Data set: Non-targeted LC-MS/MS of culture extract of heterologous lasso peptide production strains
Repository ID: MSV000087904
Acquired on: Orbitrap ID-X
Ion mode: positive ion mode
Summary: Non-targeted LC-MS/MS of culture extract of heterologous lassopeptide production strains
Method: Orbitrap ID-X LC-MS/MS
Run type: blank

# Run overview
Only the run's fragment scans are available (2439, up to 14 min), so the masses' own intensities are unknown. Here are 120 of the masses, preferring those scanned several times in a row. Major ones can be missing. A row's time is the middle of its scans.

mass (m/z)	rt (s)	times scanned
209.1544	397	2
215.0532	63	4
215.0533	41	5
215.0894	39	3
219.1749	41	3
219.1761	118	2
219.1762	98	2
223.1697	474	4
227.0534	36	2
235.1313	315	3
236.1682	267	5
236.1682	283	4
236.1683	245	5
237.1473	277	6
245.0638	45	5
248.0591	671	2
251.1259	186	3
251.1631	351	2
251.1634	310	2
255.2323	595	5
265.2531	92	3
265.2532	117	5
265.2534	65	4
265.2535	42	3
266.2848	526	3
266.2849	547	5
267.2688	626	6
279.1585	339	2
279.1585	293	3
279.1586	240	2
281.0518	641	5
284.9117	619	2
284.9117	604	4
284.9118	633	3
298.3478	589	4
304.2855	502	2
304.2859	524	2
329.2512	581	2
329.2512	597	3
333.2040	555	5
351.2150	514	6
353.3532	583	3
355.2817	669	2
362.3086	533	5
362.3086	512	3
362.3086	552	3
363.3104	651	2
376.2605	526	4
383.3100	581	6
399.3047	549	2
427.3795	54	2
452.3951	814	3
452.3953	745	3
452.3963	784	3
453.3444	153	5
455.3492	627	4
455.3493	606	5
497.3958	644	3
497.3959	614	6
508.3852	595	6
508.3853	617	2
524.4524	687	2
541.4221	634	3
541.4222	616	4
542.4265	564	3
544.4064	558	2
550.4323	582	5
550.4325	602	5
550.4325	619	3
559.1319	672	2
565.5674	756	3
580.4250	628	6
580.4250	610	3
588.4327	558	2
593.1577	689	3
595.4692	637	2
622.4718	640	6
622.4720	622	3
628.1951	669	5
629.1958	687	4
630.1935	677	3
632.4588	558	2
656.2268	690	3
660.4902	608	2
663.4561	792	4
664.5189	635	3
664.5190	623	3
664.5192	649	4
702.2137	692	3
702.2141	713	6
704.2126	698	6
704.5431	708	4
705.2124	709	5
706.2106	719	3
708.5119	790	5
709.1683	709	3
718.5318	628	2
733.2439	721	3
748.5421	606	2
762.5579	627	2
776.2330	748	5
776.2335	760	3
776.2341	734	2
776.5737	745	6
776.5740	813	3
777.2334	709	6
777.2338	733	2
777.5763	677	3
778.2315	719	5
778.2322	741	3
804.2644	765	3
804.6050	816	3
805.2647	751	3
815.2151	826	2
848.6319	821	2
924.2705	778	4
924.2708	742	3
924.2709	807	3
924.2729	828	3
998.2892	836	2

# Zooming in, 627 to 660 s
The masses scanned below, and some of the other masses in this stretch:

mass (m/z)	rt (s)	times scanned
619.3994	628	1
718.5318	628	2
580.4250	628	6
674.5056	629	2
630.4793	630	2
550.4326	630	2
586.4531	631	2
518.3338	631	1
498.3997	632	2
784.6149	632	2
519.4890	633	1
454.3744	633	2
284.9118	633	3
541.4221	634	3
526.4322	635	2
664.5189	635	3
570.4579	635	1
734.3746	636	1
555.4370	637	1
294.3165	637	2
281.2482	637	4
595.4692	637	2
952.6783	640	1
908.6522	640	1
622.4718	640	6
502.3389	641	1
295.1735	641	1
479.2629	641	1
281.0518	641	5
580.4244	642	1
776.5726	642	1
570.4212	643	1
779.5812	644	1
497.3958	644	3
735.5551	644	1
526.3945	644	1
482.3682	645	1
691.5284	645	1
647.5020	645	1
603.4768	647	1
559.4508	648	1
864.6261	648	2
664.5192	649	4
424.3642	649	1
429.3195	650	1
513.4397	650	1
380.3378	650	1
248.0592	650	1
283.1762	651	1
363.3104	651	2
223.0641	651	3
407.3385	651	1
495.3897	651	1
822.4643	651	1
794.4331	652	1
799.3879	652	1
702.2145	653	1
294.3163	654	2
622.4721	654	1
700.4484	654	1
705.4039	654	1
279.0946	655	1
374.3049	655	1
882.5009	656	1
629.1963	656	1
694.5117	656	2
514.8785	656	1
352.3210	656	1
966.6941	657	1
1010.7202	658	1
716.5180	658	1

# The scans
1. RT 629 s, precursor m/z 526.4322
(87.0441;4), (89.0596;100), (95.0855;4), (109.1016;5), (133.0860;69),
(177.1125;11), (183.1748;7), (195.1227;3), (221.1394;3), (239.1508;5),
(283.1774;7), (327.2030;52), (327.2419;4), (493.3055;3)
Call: Ion C27H60NO8+, likely [M+NH4]+ of C27H56O8; structure open. Likely class: Organooxygen compounds.
Peaks:
- 327.2030 = C14H31O8+
- 183.1748 = C12H23O+
- 109.1016 = C8H13+
- 87.0441 = C4H7O2+
Structure candidates for C27H56O8 [M+NH4]+, most likely first:
- 0.19 CCCCCCCCCCCCCOCCOCCOCCOCCOCCOCCOCCO
- 0.10 CCCCCCCCCCCC(C)OCCOCCOCCOCCOCCOCCOCCO (in silico)
- 0.71 none of these

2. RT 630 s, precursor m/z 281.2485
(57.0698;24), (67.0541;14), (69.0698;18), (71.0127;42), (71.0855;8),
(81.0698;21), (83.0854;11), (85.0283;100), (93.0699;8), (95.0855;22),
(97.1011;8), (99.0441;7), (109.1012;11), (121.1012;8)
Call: Ion formula C18H33O2+; adduct and structure open.
Peaks:
- 121.1012 = C9H13+
- 109.1012 = C8H13+
- 99.0441 = C5H7O2+
- 97.1011 = C7H13+
- 95.0855 = C7H11+
- 93.0699 = C7H9+
- 85.0283 = C4H5O2+
- 83.0854 = C6H11+
- 81.0698 = C6H9+
- 71.0855 = C5H11+
- 71.0127 = C3H3O2+
- 69.0698 = C5H9+
- 67.0541 = C5H7+
- 57.0698 = C4H9+
Structure candidates for C18H32O2 [M+H]+, most likely first:
- 0.13 CCCCCCCCCCCCC1CC(=O)C=C(C)O1 (in silico)
- 0.07 5,5-dihexylcyclohexane-1,3-dione, CCCCCCC1(CCCCCC)CC(=O)CC(=O)C1
- 0.80 none of these

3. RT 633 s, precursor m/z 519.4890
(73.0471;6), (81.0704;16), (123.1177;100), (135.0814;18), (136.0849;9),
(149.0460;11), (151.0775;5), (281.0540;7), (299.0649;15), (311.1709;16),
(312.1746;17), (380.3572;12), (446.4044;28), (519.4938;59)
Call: Candidate ion formulas, none certain: C33H63N2O2+, score 0.21. Low-mass fragments fit 135.0814 C9H11O+, 123.1177 C9H15+, 81.0704 C6H9+.

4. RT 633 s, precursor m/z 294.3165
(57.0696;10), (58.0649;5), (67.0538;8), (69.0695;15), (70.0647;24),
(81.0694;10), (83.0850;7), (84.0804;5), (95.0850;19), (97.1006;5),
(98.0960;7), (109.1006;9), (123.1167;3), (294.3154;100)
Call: Ion formula C20H40N+; adduct and structure open.
Peaks:
- 294.3154 = precursor
- 123.1167 = C9H15+
- 109.1006 = C8H13+
- 98.0960 = C6H12N+
- 97.1006 = C7H13+
- 95.0850 = C7H11+
- 84.0804 = C5H10N+
- 83.0850 = C6H11+
- 81.0694 = C6H9+
- 70.0647 = C4H8N+
- 69.0695 = C5H9+
- 67.0538 = C5H7+
- 58.0649 = C3H8N+
- 57.0696 = C4H9+

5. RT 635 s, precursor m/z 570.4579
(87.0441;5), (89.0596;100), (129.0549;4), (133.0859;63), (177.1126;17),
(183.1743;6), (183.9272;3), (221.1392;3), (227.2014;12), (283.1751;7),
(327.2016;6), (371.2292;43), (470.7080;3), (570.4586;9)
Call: Ion C29H64NO9+, likely [M+NH4]+ of C29H60O9; structure open. Likely class: Organooxygen compounds.
Peaks:
- 570.4586 = precursor
- 371.2292 = C16H35O9+
- 327.2016 = C14H31O8+
- 283.1751 = C12H27O7+
- 227.2014 = C14H27O2+
- 183.1743 = C12H23O+
- 177.1126 = C8H17O4+
- 129.0549 = C6H9O3+
- 89.0596 = C4H9O2+
- 87.0441 = C4H7O2+
Structure candidates for C29H60O9 [M+NH4]+, most likely first:
- 0.26 CCCCCCCCCCCC(C)OCCOCCOCCOCCOCCOCCOCCOCCO
- 0.14 CCCCCCCCCCCCCOCCOCCOCCOCCOCCOCCOCCOCCO
- 0.04 CCCCCCCCCCC(CC)OCCOCCOCCOCCOCCOCCOCCOCCO (in silico)
- 0.03 CCCCCCC(CCCCCC)OCCOCCOCCOCCOCCOCCOCCOCCO (in silico)
- 0.53 none of these

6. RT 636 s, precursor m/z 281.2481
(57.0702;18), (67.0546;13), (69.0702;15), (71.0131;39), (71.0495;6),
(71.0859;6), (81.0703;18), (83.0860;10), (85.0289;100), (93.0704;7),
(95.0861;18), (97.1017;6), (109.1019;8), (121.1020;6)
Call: Ion formula C18H33O2+; adduct and structure open.
Peaks:
- 121.1020 = C9H13+
- 109.1019 = C8H13+
- 97.1017 = C7H13+
- 95.0861 = C7H11+
- 93.0704 = C7H9+
- 85.0289 = C4H5O2+
- 83.0860 = C6H11+
- 81.0703 = C6H9+
- 71.0859 = C5H11+
- 71.0495 = C4H7O+
- 71.0131 = C3H3O2+
- 69.0702 = C5H9+
- 67.0546 = C5H7+
- 57.0702 = C4H9+
Structure candidates for C18H32O2 [M+H]+, most likely first:
- 0.13 CCCCCCCCCCCCC1CC(=O)C=C(C)O1 (in silico)
- 0.07 5,5-dihexylcyclohexane-1,3-dione, CCCCCCC1(CCCCCC)CC(=O)CC(=O)C1
- 0.80 none of these

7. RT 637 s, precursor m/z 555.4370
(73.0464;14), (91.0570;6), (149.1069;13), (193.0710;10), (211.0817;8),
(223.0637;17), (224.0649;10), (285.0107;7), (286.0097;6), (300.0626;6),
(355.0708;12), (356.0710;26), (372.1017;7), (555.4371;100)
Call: Low-mass fragments fit 149.1069 C9H13N2+.

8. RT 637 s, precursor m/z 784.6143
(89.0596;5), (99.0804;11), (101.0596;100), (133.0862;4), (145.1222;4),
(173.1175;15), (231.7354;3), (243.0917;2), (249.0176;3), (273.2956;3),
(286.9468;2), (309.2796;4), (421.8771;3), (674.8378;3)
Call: Low-mass fragments fit 173.1175 C9H17O3+, 89.0596 C4H9O2+.

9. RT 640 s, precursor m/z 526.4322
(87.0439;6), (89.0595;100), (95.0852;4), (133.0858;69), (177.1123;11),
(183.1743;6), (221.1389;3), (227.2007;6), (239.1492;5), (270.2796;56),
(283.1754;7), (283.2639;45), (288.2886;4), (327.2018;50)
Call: Ion formula C27H60NO8+; adduct and structure open. Likely class: Organooxygen compounds.
Peaks:
- 327.2018 = C14H31O8+
- 288.2886 = C17H38NO2+
- 283.2639 = C18H35O2+
- 283.1754 = C12H27O7+
- 270.2796 = C17H36NO+
- 239.1492 = C10H23O6+
- 227.2007 = C14H27O2+
- 183.1743 = C12H23O+
- 87.0439 = C4H7O2+

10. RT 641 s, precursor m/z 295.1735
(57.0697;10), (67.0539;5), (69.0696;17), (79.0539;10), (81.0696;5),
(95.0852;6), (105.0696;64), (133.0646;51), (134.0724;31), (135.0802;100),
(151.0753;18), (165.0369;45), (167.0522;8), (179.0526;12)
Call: Tentative composition C17H27O2S+.
Peaks:
- 179.0526 = C10H11OS+
- 167.0522 = C9H11OS+
- 165.0369 = C9H9OS+
- 151.0753 = C9H11O2+
- 135.0802 = C9H11O+
- 134.0724 = C9H10O+•
- 133.0646 = C9H9O+
- 105.0696 = C8H9+
- 95.0852 = C7H11+
- 81.0696 = C6H9+
- 79.0539 = C6H7+
- 69.0696 = C5H9+
- 67.0539 = C5H7+
- 57.0697 = C4H9+

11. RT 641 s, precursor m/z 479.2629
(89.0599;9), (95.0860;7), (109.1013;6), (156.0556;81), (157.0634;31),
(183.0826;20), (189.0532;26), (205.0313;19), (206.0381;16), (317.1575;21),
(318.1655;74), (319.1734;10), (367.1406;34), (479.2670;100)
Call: Low-mass fragments fit 109.1013 C8H13+, 95.0860 C7H11+, 89.0599 C4H9O2+.

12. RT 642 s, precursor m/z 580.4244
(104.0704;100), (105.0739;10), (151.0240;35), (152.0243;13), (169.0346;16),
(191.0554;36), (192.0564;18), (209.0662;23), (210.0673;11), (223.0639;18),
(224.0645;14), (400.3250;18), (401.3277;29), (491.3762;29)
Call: Low-mass fragments fit 104.0704 C4H10NO2+.

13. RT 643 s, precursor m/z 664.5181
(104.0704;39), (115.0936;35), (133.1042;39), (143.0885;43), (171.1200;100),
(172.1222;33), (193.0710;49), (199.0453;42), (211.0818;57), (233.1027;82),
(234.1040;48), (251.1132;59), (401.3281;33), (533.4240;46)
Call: Low-mass fragments fit 104.0704 C4H10NO2+.

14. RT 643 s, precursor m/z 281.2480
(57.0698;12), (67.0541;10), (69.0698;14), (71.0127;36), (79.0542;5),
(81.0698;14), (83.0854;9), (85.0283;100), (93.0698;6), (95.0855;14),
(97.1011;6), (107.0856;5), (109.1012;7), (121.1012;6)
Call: Ion formula C18H33O2+; adduct and structure open.
Peaks:
- 121.1012 = C9H13+
- 109.1012 = C8H13+
- 107.0856 = C8H11+
- 97.1011 = C7H13+
- 95.0855 = C7H11+
- 93.0698 = C7H9+
- 85.0283 = C4H5O2+
- 83.0854 = C6H11+
- 81.0698 = C6H9+
- 79.0542 = C6H7+
- 71.0127 = C3H3O2+
- 69.0698 = C5H9+
- 67.0541 = C5H7+
- 57.0698 = C4H9+
Structure candidates for C18H32O2 [M+H]+, most likely first:
- 0.13 CCCCCCCCCCCCC1CC(=O)C=C(C)O1 (in silico)
- 0.07 5,5-dihexylcyclohexane-1,3-dione, CCCCCCC1(CCCCCC)CC(=O)CC(=O)C1
- 0.80 none of these

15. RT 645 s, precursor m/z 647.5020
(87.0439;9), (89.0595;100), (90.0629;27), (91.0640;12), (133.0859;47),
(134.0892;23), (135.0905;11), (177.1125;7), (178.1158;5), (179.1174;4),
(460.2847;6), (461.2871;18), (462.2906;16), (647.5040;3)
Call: Low-mass fragments fit 89.0595 C4H9O2+, 87.0439 C4H7O2+. Possible markers: 89.0595 (polyethylene glycol unit).

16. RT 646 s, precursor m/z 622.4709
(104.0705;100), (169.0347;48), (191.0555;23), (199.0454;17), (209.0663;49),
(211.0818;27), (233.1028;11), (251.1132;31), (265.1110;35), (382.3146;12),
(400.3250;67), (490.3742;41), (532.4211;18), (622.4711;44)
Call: Low-mass fragments fit 104.0705 C4H10NO2+.

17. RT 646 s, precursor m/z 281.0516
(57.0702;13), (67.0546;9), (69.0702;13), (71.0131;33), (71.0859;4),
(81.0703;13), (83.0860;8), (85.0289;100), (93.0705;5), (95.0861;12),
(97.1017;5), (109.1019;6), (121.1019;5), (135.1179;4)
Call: Low-mass fragments fit 85.0289 C4H5O2+, 71.0131 C3H3O2+, 69.0702 C5H9+, 67.0546 C5H7+, 57.0702 C4H9+.

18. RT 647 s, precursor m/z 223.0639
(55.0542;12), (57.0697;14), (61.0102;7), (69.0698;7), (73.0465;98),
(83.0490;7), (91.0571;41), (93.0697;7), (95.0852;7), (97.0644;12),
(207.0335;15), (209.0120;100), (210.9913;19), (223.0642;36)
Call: Reads as metal adduct ion. A better scan would help confirm this.

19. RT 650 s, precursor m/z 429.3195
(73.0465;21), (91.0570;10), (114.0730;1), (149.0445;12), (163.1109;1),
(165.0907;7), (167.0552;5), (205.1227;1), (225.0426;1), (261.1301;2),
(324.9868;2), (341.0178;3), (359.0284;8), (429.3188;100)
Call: Ion formula C22H46NaO6+; adduct and structure open. Another ion of the same compound would help confirm this.

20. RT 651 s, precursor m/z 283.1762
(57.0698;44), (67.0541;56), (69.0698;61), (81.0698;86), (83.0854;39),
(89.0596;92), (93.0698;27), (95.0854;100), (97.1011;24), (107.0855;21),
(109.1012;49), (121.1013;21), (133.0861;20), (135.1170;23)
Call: Tentative composition C12H27O7+. May be an in-source fragment.
Peaks:
- 135.1170 = C10H15+
- 121.1013 = C9H13+
- 109.1012 = C8H13+
- 107.0855 = C8H11+
- 97.1011 = C7H13+
- 95.0854 = C7H11+
- 93.0698 = C7H9+
- 89.0596 = C4H9O2+
- 83.0854 = C6H11+
- 81.0698 = C6H9+
- 69.0698 = C5H9+
- 67.0541 = C5H7+
- 57.0698 = C4H9+

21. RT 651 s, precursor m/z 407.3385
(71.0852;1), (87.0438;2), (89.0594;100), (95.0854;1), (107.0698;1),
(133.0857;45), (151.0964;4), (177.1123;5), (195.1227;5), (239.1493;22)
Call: Level 2: Laureth-5 | C22H46O6 | [M+H]+ | CCCCCCCCCCCCOCCOCCOCCOCCOCCO Chain, branch and double-bond positions are not determined. Compound class: Organic oxygen compounds > Organooxygen compounds.
Peaks:
- 239.1493 = C10H23O6+
- 195.1227 = C8H19O5+
- 151.0964 = C6H15O4+
- 71.0852 = C5H11+

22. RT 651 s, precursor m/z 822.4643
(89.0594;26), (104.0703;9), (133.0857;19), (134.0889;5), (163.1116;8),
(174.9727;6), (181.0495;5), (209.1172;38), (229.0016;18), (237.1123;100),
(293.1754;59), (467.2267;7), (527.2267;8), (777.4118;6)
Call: Low-mass fragments fit 104.0703 C4H10NO2+, 89.0594 C4H9O2+. Possible markers: 89.0594 (polyethylene glycol unit).

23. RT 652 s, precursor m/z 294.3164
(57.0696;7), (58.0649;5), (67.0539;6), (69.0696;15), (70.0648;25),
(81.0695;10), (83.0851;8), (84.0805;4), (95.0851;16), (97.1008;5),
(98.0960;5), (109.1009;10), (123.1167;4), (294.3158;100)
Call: Ion formula C20H40N+; adduct and structure open.
Peaks:
- 294.3158 = precursor
- 123.1167 = C9H15+
- 109.1009 = C8H13+
- 98.0960 = C6H12N+
- 97.1008 = C7H13+
- 95.0851 = C7H11+
- 84.0805 = C5H10N+
- 83.0851 = C6H11+
- 81.0695 = C6H9+
- 70.0648 = C4H8N+
- 69.0696 = C5H9+
- 67.0539 = C5H7+
- 58.0649 = C3H8N+
- 57.0696 = C4H9+

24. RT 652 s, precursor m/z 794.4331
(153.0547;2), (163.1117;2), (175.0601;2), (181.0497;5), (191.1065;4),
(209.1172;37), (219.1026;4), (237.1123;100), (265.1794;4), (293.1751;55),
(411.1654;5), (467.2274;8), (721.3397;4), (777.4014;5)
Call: Tentative composition C41H64NO14+.
Peaks:
- 777.4014 = C41H61O14+ (NH3 lost)
- 467.2274 = C24H35O9+
- 411.1654 = C20H27O9+
- 293.1751 = C17H25O4+
- 265.1794 = C16H25O3+
- 237.1123 = C13H17O4+
- 209.1172 = C12H17O3+
- 181.0497 = C9H9O4+

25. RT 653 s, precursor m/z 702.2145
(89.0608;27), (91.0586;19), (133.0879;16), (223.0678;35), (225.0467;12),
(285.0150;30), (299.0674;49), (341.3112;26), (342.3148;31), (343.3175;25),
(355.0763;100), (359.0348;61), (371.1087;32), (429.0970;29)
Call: Reads as siloxane background ion.

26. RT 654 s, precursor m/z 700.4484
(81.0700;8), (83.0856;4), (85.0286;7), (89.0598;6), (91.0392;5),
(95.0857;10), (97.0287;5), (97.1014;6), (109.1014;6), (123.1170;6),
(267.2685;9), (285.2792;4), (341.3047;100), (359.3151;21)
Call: Tentative composition C33H66NO14+.
Peaks:
- 359.3151 = C21H43O4+
- 341.3047 = C21H41O3+
- 267.2685 = C18H35O+
- 123.1170 = C9H15+
- 109.1014 = C8H13+
- 97.1014 = C7H13+
- 97.0287 = C5H5O2+
- 95.0857 = C7H11+
- 91.0392 = C3H7O3+
- 89.0598 = C4H9O2+
- 85.0286 = C4H5O2+
- 83.0856 = C6H11+
- 81.0700 = C6H9+

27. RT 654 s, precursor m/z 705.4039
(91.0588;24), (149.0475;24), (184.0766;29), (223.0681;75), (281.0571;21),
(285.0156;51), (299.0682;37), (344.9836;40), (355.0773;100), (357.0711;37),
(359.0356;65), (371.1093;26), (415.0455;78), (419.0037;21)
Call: Ion formula C33H62NaO14+; adduct and structure open. Another ion of the same compound would help confirm this.

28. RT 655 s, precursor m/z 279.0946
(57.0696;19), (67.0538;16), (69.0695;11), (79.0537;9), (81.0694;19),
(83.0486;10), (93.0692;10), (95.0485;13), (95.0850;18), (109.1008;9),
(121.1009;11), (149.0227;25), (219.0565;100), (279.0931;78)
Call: Low-mass fragments fit 95.0850 C7H11+, 93.0692 C7H9+, 81.0694 C6H9+, 79.0537 C6H7+, 69.0695 C5H9+, 67.0538 C5H7+, 57.0696 C4H9+.

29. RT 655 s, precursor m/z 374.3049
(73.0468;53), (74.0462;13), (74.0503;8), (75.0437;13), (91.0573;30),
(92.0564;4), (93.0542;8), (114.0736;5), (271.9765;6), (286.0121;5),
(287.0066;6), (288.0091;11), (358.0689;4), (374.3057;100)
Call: Low-mass fragments fit 93.0542 C3H9O3+, 75.0437 C3H7O2+.

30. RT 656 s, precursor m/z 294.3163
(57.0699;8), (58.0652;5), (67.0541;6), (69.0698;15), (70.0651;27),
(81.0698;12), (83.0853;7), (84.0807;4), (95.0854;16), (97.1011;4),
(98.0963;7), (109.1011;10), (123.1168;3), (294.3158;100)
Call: Ion formula C20H40N+; adduct and structure open.
Peaks:
- 294.3158 = precursor
- 123.1168 = C9H15+
- 109.1011 = C8H13+
- 98.0963 = C6H12N+
- 97.1011 = C7H13+
- 95.0854 = C7H11+
- 84.0807 = C5H10N+
- 83.0853 = C6H11+
- 81.0698 = C6H9+
- 70.0651 = C4H8N+
- 69.0698 = C5H9+
- 67.0541 = C5H7+
- 58.0652 = C3H8N+
- 57.0699 = C4H9+

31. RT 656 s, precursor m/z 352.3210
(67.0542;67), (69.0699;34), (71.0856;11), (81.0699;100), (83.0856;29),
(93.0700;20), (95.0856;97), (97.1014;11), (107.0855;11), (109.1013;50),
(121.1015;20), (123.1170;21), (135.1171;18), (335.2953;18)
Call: Ion C22H42NO2+, likely [M+NH4]+ of C22H38O2; structure open. Likely class: Fatty Acyls.
Peaks:
- 335.2953 = C22H39O2+ (NH3 lost)
- 135.1171 = C10H15+
- 123.1170 = C9H15+
- 121.1015 = C9H13+
- 109.1013 = C8H13+
- 107.0855 = C8H11+
- 97.1014 = C7H13+
- 95.0856 = C7H11+
- 93.0700 = C7H9+
- 83.0856 = C6H11+
- 81.0699 = C6H9+
- 71.0856 = C5H11+
- 69.0699 = C5H9+
- 67.0542 = C5H7+

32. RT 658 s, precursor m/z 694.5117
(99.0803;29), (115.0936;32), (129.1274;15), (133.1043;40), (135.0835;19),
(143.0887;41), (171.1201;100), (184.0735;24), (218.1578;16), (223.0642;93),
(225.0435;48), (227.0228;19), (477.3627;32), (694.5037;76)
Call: Tentative composition C34H73NNaO11+. Another ion of the same compound would help confirm this.

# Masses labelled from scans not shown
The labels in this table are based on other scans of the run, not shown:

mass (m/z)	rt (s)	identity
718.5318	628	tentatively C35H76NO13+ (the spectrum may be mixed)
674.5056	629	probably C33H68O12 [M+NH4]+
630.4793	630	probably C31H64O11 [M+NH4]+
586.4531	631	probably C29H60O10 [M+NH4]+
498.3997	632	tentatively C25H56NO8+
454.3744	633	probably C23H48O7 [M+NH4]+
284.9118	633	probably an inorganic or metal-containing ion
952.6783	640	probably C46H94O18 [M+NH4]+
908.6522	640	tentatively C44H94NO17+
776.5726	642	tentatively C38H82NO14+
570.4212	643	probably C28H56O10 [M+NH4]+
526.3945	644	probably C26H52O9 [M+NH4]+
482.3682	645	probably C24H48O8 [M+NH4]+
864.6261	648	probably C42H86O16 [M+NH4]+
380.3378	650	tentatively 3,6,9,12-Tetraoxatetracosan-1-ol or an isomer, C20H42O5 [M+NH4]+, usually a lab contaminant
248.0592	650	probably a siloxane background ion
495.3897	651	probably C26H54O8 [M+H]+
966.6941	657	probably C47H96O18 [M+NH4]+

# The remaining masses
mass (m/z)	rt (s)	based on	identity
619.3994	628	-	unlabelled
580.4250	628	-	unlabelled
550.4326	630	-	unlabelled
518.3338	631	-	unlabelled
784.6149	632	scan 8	unlabelled
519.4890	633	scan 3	unlabelled
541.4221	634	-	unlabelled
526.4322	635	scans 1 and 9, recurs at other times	probably C27H56O8 [M+NH4]+ (perhaps background, or a peak's tail)
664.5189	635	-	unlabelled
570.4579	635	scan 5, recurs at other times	probably C29H60O9 [M+NH4]+ (perhaps background, or a peak's tail)
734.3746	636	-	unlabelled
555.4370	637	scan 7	unlabelled
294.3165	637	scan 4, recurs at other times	C20H40N+ (perhaps background, or a peak's tail)
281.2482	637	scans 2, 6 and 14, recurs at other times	C18H33O2+ (perhaps background, or a peak's tail)
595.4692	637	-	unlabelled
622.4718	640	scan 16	unlabelled
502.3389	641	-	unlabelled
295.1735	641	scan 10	tentatively C17H27O2S+
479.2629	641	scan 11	unlabelled
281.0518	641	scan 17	unlabelled
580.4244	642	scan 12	unlabelled
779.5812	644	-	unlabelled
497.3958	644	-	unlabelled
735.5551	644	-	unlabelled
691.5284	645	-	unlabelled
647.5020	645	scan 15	unlabelled
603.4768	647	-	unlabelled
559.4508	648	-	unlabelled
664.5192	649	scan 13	unlabelled
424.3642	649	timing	probably [M+NH4]+ of the molecule that gives 407.3385 (putatively Laureth-5 or an isomer), usually a lab contaminant
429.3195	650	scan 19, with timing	probably [M+Na]+ of the molecule that gives 407.3385 (putatively Laureth-5 or an isomer), usually a lab contaminant
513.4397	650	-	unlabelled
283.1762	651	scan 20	tentatively C12H27O7+
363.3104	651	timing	probably [M+H]+ of the molecule that gives 380.3378 (tentatively 3,6,9,12-Tetraoxatetracosan-1-ol or an isomer), usually a lab contaminant
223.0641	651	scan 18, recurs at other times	probably a metal adduct ion (perhaps background, or a peak's tail)
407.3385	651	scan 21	putatively Laureth-5 or an isomer, C22H46O6 [M+H]+, usually a lab contaminant
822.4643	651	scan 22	unlabelled
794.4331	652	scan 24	tentatively C41H64NO14+
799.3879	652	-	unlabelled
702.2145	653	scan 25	probably a siloxane background ion
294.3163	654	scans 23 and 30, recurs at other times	C20H40N+ (perhaps background, or a peak's tail)
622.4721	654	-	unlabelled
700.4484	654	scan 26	tentatively C33H66NO14+
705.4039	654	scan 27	probably C33H62NaO14+
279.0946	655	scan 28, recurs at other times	unlabelled (perhaps background, or a peak's tail)
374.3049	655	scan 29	unlabelled
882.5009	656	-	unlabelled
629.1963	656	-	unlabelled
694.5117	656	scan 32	tentatively C34H73NNaO11+
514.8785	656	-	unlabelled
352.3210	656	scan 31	probably C22H38O2 [M+NH4]+
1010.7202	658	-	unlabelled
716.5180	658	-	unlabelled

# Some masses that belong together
- At 650 s, 2 masses probably come from one molecule, tentatively 3,6,9,12-Tetraoxatetracosan-1-ol or an isomer (C20H42O5), usually a lab contaminant: 380.3378 [M+NH4]+ and 363.3104 [M+H]+.
- At 651 s, 3 masses probably come from one molecule, putatively Laureth-5 or an isomer (C22H46O6), usually a lab contaminant: 407.3385 [M+H]+, 429.3195 [M+Na]+ and 424.3642 [M+NH4]+.